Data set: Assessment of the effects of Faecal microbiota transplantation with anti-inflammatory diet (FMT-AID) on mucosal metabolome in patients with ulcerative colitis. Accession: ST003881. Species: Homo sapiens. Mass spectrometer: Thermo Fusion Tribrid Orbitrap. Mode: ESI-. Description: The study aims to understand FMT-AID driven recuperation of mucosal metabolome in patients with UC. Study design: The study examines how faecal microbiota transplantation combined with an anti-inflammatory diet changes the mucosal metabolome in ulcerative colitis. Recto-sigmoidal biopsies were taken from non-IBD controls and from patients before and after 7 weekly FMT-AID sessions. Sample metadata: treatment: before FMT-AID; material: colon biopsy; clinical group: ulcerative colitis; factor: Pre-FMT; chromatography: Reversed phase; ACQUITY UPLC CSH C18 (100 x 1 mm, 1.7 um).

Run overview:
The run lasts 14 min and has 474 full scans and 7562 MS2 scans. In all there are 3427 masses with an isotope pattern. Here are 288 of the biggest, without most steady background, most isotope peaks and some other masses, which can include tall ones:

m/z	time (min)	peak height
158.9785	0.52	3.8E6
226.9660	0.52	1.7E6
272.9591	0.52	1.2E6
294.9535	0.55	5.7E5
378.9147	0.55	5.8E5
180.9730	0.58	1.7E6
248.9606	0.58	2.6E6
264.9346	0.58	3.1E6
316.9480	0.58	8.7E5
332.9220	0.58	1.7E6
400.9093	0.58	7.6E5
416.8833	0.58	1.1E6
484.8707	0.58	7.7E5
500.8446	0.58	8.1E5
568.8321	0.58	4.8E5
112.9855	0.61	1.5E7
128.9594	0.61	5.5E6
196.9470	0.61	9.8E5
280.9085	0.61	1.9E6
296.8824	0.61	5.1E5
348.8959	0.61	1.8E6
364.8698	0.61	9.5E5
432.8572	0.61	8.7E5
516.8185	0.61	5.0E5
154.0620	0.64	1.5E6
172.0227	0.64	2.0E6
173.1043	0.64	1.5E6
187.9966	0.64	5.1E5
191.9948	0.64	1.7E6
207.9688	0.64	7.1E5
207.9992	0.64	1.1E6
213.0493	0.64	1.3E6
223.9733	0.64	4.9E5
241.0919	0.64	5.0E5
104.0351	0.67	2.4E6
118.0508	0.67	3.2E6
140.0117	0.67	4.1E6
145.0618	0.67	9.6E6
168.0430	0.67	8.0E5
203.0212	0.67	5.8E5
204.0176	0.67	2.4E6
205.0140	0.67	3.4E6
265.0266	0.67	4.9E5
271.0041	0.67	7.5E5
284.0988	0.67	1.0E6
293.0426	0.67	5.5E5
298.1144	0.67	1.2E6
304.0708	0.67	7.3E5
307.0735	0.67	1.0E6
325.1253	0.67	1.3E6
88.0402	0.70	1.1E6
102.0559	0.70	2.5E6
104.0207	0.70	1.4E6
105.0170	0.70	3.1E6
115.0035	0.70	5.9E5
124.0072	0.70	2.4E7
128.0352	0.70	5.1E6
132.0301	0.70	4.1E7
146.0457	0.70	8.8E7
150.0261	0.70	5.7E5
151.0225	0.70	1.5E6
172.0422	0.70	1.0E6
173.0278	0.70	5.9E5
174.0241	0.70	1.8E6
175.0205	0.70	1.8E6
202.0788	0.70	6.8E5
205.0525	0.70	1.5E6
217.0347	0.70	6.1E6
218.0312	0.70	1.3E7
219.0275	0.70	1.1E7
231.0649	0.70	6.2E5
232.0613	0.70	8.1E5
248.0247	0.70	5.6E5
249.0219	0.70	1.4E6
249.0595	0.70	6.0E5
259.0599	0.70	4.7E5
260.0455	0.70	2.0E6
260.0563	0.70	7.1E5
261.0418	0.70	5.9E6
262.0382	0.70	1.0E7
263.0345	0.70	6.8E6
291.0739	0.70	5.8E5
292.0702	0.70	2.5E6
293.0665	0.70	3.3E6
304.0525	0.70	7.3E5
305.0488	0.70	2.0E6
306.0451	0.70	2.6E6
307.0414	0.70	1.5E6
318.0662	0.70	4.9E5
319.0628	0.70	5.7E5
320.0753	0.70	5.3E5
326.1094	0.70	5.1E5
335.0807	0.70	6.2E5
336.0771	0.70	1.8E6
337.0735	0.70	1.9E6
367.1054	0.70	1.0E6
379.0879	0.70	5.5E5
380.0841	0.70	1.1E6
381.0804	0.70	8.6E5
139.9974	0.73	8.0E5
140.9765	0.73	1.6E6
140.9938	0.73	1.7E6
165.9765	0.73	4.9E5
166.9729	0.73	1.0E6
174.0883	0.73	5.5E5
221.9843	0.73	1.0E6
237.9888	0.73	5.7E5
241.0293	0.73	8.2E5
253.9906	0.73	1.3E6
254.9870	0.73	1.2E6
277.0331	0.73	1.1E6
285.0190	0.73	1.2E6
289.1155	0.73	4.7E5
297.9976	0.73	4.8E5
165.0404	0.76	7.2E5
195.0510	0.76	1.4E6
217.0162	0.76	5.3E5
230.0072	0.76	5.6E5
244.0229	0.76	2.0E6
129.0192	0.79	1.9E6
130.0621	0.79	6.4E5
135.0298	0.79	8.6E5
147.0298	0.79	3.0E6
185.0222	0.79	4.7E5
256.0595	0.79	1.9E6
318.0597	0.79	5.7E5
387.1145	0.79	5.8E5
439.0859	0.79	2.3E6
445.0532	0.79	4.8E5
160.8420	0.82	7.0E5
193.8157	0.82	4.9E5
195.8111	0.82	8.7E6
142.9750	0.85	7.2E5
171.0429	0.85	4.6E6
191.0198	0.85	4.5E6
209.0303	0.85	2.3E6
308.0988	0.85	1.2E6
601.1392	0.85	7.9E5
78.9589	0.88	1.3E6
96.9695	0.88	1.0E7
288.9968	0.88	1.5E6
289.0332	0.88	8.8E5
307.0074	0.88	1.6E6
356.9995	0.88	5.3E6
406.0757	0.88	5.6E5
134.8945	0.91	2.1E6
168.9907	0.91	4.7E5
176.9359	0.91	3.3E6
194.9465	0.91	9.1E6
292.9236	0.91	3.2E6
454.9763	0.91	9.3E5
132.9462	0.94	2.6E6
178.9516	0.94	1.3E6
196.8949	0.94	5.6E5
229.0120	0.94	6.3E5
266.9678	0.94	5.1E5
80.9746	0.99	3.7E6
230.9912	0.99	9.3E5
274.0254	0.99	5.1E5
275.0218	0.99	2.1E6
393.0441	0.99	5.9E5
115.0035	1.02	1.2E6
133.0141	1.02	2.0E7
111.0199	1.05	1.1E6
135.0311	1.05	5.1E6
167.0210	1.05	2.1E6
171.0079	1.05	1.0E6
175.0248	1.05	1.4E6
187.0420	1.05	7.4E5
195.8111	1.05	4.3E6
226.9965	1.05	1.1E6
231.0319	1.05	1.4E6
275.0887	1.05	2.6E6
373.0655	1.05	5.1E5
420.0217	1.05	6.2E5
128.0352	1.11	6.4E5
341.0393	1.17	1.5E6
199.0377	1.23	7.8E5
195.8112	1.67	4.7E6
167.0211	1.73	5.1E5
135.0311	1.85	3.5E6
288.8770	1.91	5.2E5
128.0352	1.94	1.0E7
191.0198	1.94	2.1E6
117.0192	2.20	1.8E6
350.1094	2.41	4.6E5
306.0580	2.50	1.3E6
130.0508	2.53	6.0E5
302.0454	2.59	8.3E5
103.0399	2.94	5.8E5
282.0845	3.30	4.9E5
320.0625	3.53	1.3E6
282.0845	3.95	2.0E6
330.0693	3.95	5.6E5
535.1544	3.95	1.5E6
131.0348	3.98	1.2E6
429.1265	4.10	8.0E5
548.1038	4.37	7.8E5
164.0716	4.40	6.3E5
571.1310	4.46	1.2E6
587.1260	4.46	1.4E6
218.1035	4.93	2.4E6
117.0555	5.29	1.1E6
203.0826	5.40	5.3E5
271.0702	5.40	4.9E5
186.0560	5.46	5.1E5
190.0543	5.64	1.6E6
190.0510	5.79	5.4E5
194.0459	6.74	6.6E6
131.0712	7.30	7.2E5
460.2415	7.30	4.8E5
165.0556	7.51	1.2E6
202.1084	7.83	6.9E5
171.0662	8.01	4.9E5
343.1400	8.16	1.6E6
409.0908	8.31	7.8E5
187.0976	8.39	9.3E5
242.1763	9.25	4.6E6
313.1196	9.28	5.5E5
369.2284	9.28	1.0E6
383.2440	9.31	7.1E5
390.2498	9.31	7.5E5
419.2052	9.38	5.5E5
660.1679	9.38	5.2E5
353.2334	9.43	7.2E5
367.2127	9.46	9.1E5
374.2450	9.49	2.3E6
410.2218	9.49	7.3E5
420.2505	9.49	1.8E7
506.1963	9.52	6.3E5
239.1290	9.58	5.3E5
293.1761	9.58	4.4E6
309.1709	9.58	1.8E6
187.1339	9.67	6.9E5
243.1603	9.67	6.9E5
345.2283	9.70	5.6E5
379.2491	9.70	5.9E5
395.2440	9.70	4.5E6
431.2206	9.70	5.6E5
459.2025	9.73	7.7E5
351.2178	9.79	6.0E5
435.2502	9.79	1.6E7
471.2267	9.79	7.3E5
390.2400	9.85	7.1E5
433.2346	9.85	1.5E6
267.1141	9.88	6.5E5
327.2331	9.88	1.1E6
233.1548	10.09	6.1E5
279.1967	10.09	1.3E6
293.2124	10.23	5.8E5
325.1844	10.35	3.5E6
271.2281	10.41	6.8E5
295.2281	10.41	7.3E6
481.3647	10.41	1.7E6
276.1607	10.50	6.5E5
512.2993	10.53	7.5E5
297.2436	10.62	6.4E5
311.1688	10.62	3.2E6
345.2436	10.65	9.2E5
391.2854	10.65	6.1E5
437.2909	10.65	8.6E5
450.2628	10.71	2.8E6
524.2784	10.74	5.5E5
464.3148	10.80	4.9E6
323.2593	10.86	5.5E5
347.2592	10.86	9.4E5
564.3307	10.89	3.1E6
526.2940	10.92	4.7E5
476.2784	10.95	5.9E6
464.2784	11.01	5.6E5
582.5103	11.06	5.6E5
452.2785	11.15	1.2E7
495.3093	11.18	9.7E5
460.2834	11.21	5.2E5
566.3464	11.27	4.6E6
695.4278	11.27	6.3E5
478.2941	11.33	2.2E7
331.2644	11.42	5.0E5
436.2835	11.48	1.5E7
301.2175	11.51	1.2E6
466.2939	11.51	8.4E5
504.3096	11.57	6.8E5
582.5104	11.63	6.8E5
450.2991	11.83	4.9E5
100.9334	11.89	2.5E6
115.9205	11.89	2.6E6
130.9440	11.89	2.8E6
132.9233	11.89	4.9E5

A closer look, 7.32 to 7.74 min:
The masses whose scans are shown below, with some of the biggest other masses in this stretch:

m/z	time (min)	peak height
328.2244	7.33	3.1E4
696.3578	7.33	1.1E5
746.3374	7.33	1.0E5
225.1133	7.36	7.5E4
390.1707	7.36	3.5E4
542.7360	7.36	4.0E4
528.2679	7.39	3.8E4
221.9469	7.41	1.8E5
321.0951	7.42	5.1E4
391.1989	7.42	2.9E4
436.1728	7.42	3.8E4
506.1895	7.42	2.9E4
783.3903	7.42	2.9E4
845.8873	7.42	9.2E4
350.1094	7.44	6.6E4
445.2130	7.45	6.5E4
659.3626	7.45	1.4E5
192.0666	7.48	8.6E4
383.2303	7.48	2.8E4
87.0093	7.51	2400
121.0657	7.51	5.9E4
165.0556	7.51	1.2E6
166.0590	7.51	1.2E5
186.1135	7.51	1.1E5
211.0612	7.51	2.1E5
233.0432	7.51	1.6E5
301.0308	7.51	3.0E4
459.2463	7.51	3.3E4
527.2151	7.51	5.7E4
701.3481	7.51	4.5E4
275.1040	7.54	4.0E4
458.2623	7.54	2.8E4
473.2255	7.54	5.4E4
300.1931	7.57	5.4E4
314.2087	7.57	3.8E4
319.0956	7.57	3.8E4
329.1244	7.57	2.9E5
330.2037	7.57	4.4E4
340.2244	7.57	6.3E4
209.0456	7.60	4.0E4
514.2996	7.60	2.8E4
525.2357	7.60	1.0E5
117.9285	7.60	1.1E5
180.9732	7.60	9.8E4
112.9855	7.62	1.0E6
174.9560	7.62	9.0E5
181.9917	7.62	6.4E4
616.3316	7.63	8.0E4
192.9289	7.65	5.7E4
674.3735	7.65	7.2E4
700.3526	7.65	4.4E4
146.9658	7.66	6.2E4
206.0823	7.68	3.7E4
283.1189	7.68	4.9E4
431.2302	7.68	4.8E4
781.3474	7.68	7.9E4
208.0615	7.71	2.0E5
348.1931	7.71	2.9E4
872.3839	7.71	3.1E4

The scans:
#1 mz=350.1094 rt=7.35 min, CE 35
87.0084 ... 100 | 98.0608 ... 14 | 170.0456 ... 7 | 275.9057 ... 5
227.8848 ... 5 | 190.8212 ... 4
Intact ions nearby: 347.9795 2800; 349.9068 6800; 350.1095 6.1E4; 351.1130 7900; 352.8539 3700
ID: Ion C13H20NO10-, likely [M-H]- of C13H21NO10; structure open. Estimated probability 0.94. Class: Organooxygen compounds.
Candidates for C13H21NO10 [M-H]-, with the chance of each:
  N-Acetyl-9-O-acetylneuraminic acid, CC(=O)NC1C(O)CC(O)(C(=O)O)OC1C(O)C(O)COC(C)=O: 0.49
  7-O-Acetyl-N-acetylneuraminic acid, CC(=O)NC1C(O)CC(O)(C(=O)O)OC1C(OC(C)=O)C(O)CO: 0.11
  CC(=O)NC1C(OC(C)=O)CC(O)(C(=O)O)OC1C(O)C(O)CO: 0.06
  CC(=O)NC1C(O)CC(O)(C(=O)O)OC1C(O)C(CO)OC(C)=O: 0.04
  none of these: 0.30
Peak formulas, by exact mass:
  170.0456: C7H8NO4-
  98.0608: C5H8NO-
  87.0084: C3H3O3-

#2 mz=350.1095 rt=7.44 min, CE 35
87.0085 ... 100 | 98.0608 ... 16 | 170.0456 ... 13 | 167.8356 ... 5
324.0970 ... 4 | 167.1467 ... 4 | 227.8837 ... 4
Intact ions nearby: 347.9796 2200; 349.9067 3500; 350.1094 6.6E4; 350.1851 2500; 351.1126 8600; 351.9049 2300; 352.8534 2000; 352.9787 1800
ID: Ion C13H20NO10-, likely [M-H]- of C13H21NO10; structure open. Estimated probability 0.94. Class: Organooxygen compounds.
Candidates for C13H21NO10 [M-H]-, with the chance of each:
  N-Acetyl-9-O-acetylneuraminic acid, CC(=O)NC1C(O)CC(O)(C(=O)O)OC1C(O)C(O)COC(C)=O: 0.49
  7-O-Acetyl-N-acetylneuraminic acid, CC(=O)NC1C(O)CC(O)(C(=O)O)OC1C(OC(C)=O)C(O)CO: 0.11
  CC(=O)NC1C(OC(C)=O)CC(O)(C(=O)O)OC1C(O)C(O)CO: 0.06
  CC(=O)NC1C(O)CC(O)(C(=O)O)OC1C(O)C(CO)OC(C)=O: 0.04
  none of these: 0.30
Peak formulas, by exact mass:
  170.0456: C7H8NO4-
  98.0608: C5H8NO-
  87.0085: C3H3O3-

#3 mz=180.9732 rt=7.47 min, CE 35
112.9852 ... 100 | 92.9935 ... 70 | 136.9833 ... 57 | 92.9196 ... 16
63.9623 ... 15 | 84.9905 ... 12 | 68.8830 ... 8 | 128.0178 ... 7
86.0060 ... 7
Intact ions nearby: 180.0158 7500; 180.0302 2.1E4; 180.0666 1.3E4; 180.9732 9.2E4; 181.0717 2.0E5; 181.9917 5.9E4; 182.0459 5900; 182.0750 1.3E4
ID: Reads as inorganic or metal-containing ion. Estimated probability 0.80. The spectrum may be mixed.

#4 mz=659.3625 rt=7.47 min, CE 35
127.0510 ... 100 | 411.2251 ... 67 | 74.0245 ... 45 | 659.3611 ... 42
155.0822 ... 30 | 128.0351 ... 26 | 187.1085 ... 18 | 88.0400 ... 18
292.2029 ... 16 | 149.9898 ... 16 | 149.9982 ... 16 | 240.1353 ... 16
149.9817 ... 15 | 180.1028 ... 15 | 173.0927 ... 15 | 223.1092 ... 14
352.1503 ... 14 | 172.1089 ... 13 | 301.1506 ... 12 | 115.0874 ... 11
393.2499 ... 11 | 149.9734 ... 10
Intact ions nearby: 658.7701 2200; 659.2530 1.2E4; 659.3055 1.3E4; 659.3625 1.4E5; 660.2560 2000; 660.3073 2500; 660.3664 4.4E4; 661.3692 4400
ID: Unassigned.

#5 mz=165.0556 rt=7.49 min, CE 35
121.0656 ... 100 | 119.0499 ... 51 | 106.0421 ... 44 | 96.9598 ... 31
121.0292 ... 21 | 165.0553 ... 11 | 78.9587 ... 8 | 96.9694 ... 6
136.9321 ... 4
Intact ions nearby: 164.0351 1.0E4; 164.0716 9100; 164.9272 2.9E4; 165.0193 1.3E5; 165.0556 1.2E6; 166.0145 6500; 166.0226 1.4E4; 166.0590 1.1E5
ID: Neutral formula C9H10O3 ([M-H]-); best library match 3-(3-Hydroxyphenyl)propionic acid, SMILES C(CC(=O)O)c1cccc(O)c1. Stereochemistry is not determined. Compound class: Phenylpropanoic acids.
Peak formulas, by exact mass:
  165.0553: C9H9O3- (precursor)
  121.0656: C8H9O-
  121.0292: C7H5O2-
  119.0499: C8H7O-
  106.0421: C7H6O-•

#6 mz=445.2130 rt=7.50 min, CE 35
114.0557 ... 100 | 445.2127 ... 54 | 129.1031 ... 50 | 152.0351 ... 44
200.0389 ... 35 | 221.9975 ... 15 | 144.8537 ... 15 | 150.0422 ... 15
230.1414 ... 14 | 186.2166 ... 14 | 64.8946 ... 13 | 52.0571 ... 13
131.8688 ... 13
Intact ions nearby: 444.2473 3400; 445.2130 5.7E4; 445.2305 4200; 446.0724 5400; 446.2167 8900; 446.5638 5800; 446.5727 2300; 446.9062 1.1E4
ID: No confident match or formula.

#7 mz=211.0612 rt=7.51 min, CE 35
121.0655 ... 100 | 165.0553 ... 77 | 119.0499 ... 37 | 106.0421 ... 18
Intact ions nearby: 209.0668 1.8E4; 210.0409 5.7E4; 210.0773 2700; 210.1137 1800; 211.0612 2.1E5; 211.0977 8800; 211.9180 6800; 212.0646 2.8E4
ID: Elutes with scan 5, and together they fit one molecule, C9H10O3, as [M-H]- there and [M+HCOO]- here. That would make the ion C10H11O5-.
Peak formulas, by exact mass:
  165.0553: C9H9O3-
  121.0655: C8H9O-
  119.0499: C8H7O-
  106.0421: C7H6O-•

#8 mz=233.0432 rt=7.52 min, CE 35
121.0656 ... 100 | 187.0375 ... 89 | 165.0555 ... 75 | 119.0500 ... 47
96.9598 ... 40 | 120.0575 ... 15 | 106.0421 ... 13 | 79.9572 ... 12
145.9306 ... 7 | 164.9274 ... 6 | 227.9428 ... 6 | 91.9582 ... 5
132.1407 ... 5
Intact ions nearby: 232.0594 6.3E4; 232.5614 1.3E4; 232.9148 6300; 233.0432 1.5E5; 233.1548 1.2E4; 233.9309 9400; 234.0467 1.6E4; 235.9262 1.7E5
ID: Appears at about the same time as scan 5, and together they fit one molecule, C9H10O3, as [M-H]- there and [M-H+HCOONa]- here. So this ion is probably C10H10NaO5-.
Peak formulas, by exact mass:
  187.0375: C9H8NaO3-
  165.0555: C9H9O3-
  121.0656: C8H9O-
  120.0575: C8H8O-•
  119.0500: C8H7O-
  106.0421: C7H6O-•

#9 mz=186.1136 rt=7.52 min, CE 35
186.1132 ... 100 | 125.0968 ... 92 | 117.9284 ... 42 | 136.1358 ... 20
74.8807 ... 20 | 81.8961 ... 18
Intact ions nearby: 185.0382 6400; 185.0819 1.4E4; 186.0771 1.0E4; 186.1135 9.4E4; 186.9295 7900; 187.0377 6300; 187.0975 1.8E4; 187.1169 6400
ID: Ion C9H16NO3-, likely [M-H]- of C9H17NO3; structure open.

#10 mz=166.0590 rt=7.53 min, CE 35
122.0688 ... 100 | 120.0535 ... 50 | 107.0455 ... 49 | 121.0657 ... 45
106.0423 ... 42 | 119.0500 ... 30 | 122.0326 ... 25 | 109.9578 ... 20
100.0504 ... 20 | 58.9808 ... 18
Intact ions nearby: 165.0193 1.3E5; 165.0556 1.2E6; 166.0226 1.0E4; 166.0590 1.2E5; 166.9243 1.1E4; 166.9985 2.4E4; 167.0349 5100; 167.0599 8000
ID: Best ion formula, uncertain: C9H9O3-. The selected precursor is its M+1 isotope peak.

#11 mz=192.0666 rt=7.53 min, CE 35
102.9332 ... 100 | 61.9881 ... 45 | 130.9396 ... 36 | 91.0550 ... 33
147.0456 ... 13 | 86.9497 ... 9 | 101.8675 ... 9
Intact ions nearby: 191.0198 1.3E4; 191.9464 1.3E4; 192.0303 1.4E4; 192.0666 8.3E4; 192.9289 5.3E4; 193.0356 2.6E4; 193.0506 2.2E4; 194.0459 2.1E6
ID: The ion is C10H10NO3-. Much of the strong signal is not assigned to this ion.

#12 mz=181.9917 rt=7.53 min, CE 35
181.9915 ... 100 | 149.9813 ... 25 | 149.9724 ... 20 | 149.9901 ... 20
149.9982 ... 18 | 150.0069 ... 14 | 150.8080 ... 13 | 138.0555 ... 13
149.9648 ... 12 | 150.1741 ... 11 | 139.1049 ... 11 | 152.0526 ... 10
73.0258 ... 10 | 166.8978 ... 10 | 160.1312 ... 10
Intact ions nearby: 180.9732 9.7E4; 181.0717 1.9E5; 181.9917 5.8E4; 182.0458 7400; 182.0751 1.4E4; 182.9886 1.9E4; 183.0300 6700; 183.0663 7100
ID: Best ion formula, uncertain: C7H4NO3S-. A better scan would help confirm this. Much of the strong signal is not assigned to this ion.

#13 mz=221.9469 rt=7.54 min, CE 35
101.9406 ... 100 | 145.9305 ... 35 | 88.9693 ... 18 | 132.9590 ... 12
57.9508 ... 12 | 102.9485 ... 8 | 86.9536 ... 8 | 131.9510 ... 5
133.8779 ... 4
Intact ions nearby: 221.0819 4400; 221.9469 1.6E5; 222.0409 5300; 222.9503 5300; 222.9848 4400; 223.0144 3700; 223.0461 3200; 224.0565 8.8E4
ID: Reads as inorganic or metal-containing ion. Estimated probability 0.80.

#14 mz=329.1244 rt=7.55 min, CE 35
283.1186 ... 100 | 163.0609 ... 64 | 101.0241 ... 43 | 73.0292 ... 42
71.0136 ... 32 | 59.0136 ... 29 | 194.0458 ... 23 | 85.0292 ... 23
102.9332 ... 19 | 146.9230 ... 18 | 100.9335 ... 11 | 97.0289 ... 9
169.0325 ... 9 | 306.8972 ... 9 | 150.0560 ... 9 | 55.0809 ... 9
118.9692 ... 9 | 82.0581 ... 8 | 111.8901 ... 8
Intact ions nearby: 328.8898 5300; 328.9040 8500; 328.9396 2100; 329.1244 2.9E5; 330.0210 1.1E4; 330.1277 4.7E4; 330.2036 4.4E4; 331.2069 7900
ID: The ion is C15H21O8-. Estimated probability 1.00.
Peak formulas, by exact mass:
  283.1186: C14H19O6-
  163.0609: C6H11O5-
  101.0241: C4H5O3-
  97.0289: C5H5O2-
  85.0292: C4H5O2-
  73.0292: C3H5O2-
  71.0136: C3H3O2-
  59.0136: C2H3O2-

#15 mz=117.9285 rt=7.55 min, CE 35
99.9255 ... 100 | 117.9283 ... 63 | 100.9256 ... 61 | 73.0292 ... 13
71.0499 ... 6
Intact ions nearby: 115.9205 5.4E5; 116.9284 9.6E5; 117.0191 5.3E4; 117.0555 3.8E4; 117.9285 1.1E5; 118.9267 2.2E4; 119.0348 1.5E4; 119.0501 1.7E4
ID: Reads as inorganic or metal-containing ion. Estimated probability 0.80.

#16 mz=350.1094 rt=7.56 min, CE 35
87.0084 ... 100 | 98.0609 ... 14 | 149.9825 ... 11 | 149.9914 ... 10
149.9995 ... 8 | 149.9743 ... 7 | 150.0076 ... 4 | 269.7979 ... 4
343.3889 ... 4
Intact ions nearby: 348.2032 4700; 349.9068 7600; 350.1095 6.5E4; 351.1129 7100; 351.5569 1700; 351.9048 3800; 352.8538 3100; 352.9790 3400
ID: Ion C13H20NO10-, likely [M-H]- of C13H21NO10; structure open. Estimated probability 0.90. Class: Organooxygen compounds. A better scan would help confirm this.
Candidates for C13H21NO10 [M-H]-, with the chance of each:
  N-Acetyl-9-O-acetylneuraminic acid, CC(=O)NC1C(O)CC(O)(C(=O)O)OC1C(O)C(O)COC(C)=O: 0.43
  7-O-Acetyl-N-acetylneuraminic acid, CC(=O)NC1C(O)CC(O)(C(=O)O)OC1C(OC(C)=O)C(O)CO: 0.09
  CC(=O)NC(C(O)CC(=O)C(=O)O)C(O)C(O)C(O)COC(C)=O: 0.04
  CC(=O)NC1C(O)CC(O)(C(=O)O)OC1C(O)C(CO)OC(C)=O: 0.03
  CC(=O)NC1C(OC(C)=O)CC(O)(C(=O)O)OC1C(O)C(O)CO: 0.03
  none of these: 0.38
Peak formulas, by exact mass:
  98.0609: C5H8NO-
  87.0084: C3H3O3-

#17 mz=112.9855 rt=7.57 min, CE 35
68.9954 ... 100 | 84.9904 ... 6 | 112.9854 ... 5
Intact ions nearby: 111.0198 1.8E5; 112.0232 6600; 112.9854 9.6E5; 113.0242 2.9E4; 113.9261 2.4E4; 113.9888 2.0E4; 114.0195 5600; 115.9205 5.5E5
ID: [M-H]- of C2HF3O2, probably Trifluoroacetic acid, O=C(O)C(F)(F)F. Estimated probability 0.81. Class: Carboxylic acids and derivatives.
Candidates for C2HF3O2 [M-H]-, with the chance of each:
  Trifluoroacetic acid, O=C(O)C(F)(F)F: 0.81
  none of these: 0.19
Peak formulas, by exact mass:
  112.9854: C2F3O2- (precursor)
  84.9904: CF3O-
  68.9954: CF3-

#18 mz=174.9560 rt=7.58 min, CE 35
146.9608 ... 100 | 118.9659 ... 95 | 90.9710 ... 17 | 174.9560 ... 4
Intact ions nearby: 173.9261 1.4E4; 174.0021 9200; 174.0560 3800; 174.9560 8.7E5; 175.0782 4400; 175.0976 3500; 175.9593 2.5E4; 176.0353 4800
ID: Probably not a sample metabolite as such: calcium adduct ion, CaC3H3O6-. Estimated probability 0.89.

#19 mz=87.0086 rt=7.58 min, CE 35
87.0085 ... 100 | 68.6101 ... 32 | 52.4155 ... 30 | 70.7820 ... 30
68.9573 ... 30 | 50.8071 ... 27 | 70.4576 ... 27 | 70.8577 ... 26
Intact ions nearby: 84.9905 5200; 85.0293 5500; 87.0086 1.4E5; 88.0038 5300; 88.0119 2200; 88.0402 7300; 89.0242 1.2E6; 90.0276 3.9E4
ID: Best ion formula, uncertain: C3H3O3-. A better scan would help confirm this. Much of the strong signal is not assigned to this ion.

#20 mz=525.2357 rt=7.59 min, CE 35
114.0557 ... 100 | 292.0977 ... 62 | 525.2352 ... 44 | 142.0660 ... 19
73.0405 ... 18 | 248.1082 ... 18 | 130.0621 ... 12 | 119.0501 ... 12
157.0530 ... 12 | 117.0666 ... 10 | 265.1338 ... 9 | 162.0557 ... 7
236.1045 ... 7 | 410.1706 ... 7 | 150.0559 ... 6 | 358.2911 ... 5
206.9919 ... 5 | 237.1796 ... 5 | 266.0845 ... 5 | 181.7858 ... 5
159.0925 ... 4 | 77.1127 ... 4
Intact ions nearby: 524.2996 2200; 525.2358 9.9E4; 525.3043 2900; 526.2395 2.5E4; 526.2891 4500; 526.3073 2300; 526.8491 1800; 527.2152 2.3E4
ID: Ion C27H33N4O7-, likely [M-H]- of C27H34N4O7; structure open. Estimated probability 0.98.
Candidates for C27H34N4O7 [M-H]-, with the chance of each:
  CC(O)C(N)C(=O)NC(Cc1ccc(O)cc1)C(=O)NC(Cc1ccccc1)C(=O)N1CCCC1C(=O)O (in silico): 0.22
  none of these: 0.78
Peak formulas, by exact mass:
  525.2352: C27H33N4O7- (precursor)
  410.1706: C22H24N3O5-
  292.0977: C18H14NO3-
  265.1338: C17H17N2O-
  248.1082: C17H14NO-
  162.0557: C9H8NO2-
  159.0925: C10H11N2-
  157.0530: C10H7NO-•
  150.0559: C8H8NO2-
  142.0660: C10H8N-
  130.0621: C4H8N3O2-
  119.0501: C8H7O-
  117.0666: C4H9N2O2-
  114.0557: C5H8NO2-
  73.0405: C2H5N2O-

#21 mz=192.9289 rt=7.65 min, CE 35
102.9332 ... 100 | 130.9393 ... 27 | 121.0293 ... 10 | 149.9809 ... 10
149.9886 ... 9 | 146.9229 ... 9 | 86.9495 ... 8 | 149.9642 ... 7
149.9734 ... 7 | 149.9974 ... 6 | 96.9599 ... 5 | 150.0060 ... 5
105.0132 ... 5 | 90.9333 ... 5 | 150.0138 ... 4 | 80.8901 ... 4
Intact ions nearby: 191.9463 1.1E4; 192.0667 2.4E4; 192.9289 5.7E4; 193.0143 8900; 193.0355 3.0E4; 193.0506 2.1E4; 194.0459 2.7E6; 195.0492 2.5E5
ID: Reads as inorganic or metal-containing ion. Estimated probability 0.80. The spectrum may be mixed.

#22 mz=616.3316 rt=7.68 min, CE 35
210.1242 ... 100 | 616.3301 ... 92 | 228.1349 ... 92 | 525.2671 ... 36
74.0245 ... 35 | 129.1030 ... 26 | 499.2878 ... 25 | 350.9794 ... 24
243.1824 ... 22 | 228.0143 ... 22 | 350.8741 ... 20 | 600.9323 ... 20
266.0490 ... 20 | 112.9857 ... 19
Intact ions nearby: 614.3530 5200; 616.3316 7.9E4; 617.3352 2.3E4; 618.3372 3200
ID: Ion C26H46N7O10-, likely [M-H]- of C26H47N7O10; structure open. Estimated probability 0.72.
Peak formulas, by exact mass:
  616.3301: C26H46N7O10- (precursor)
  525.2671: C23H37N6O8-
  499.2878: C22H39N6O7-
  243.1824: C11H23N4O2-
  228.1349: C10H18N3O3-
  228.0143: C8H6NO7-
  210.1242: C10H16N3O2-
  129.1030: C6H13N2O-
  74.0245: C2H4NO2-

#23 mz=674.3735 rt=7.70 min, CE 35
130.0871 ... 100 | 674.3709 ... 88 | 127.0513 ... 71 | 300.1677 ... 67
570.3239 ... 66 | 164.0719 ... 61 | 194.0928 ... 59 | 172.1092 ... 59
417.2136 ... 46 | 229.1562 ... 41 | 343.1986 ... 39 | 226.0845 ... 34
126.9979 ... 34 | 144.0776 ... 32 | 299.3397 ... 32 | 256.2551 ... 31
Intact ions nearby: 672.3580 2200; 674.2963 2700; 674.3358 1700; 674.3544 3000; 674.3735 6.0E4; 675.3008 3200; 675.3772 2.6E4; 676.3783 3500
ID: Ion C29H52N7O11-, likely [M-H]- of C29H53N7O11; structure open. A better scan would help confirm this. Estimated probability 0.90.
Peak formulas, by exact mass:
  674.3709: C29H52N7O11- (precursor)
  570.3239: C25H44N7O8-
  417.2136: C23H31NO6-•
  343.1986: C15H27N4O5-
  300.1677: C12H22N5O4-
  229.1562: C11H21N2O3-
  226.0845: C10H8N7-
  194.0928: C9H12N3O2-
  172.1092: C7H14N3O2-
  164.0719: C9H10NO2-
  144.0776: C5H10N3O2-
  130.0871: C6H12NO2-
  127.0513: C5H7N2O2-

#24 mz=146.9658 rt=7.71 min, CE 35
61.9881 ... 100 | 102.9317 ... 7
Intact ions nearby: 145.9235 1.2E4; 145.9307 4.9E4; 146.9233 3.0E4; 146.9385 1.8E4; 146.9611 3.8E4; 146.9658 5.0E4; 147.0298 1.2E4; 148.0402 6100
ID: Reads as inorganic or metal-containing ion. A better scan would help confirm this. Estimated probability 0.78. The spectrum may be mixed.

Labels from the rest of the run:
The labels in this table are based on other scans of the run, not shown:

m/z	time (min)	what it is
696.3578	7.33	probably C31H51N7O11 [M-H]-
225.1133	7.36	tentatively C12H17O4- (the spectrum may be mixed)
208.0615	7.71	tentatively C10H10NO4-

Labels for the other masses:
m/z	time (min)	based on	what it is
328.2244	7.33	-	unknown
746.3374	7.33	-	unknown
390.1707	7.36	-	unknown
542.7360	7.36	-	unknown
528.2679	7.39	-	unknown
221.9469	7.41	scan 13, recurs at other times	probably an inorganic or metal-containing ion (perhaps background, or a peak's tail)
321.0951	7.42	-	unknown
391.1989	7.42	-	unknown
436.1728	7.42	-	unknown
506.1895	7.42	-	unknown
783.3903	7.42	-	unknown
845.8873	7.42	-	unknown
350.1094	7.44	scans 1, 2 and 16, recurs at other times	probably C13H21NO10 [M-H]- (perhaps background, or a peak's tail)
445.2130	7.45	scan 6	unknown
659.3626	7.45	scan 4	unknown
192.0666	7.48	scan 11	probably C10H10NO3- (the spectrum may be mixed)
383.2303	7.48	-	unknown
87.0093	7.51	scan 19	tentatively C3H3O3- (the spectrum may be mixed)
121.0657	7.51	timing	probably an in-source fragment of the molecule that gives 165.0556 (putatively 3-(3-Hydroxyphenyl)propionic acid)
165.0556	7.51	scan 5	putatively 3-(3-Hydroxyphenyl)propionic acid, C9H10O3 [M-H]-
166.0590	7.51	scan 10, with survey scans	probably an isotope peak of 165.0556
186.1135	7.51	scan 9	probably C9H17NO3 [M-H]-
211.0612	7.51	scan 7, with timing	probably [M+HCOO]- of the molecule that gives 165.0556 (putatively 3-(3-Hydroxyphenyl)propionic acid)
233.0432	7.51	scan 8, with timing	probably [M-H+HCOONa]- of the molecule that gives 165.0556 (putatively 3-(3-Hydroxyphenyl)propionic acid)
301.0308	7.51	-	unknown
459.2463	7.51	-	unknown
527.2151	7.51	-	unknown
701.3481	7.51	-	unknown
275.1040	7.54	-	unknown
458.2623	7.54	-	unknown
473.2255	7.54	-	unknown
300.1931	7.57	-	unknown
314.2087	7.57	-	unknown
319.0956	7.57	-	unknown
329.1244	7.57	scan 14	C15H21O8-
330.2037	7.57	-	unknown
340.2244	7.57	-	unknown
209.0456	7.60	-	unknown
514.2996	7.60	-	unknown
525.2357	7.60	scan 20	probably C27H34N4O7 [M-H]-
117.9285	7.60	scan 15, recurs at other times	probably an inorganic or metal-containing ion (perhaps background, or a peak's tail)
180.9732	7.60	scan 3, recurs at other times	probably an inorganic or metal-containing ion (perhaps background, or a peak's tail)
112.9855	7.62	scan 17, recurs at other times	likely Trifluoroacetic acid, C2HF3O2 [M-H]-, usually a lab contaminant (perhaps background, or a peak's tail)
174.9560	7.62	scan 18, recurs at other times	probably a calcium adduct ion (perhaps background, or a peak's tail)
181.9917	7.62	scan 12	tentatively C7H4NO3S- (the spectrum may be mixed)
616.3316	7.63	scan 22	probably C26H47N7O10 [M-H]-
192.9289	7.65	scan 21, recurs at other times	probably an inorganic or metal-containing ion (perhaps background, or a peak's tail)
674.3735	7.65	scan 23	probably C29H53N7O11 [M-H]-
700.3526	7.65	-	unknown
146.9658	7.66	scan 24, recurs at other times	probably an inorganic or metal-containing ion (perhaps background, or a peak's tail)
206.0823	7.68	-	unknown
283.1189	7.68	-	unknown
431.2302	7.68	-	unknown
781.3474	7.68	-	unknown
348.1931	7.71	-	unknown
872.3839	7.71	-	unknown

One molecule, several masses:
- At 7.51 min, 4 masses probably come from one molecule, putatively 3-(3-Hydroxyphenyl)propionic acid (C9H10O3): 165.0556 [M-H]-, 211.0612 [M+HCOO]-, 233.0432 [M-H+HCOONa]- and 121.0657 fragment.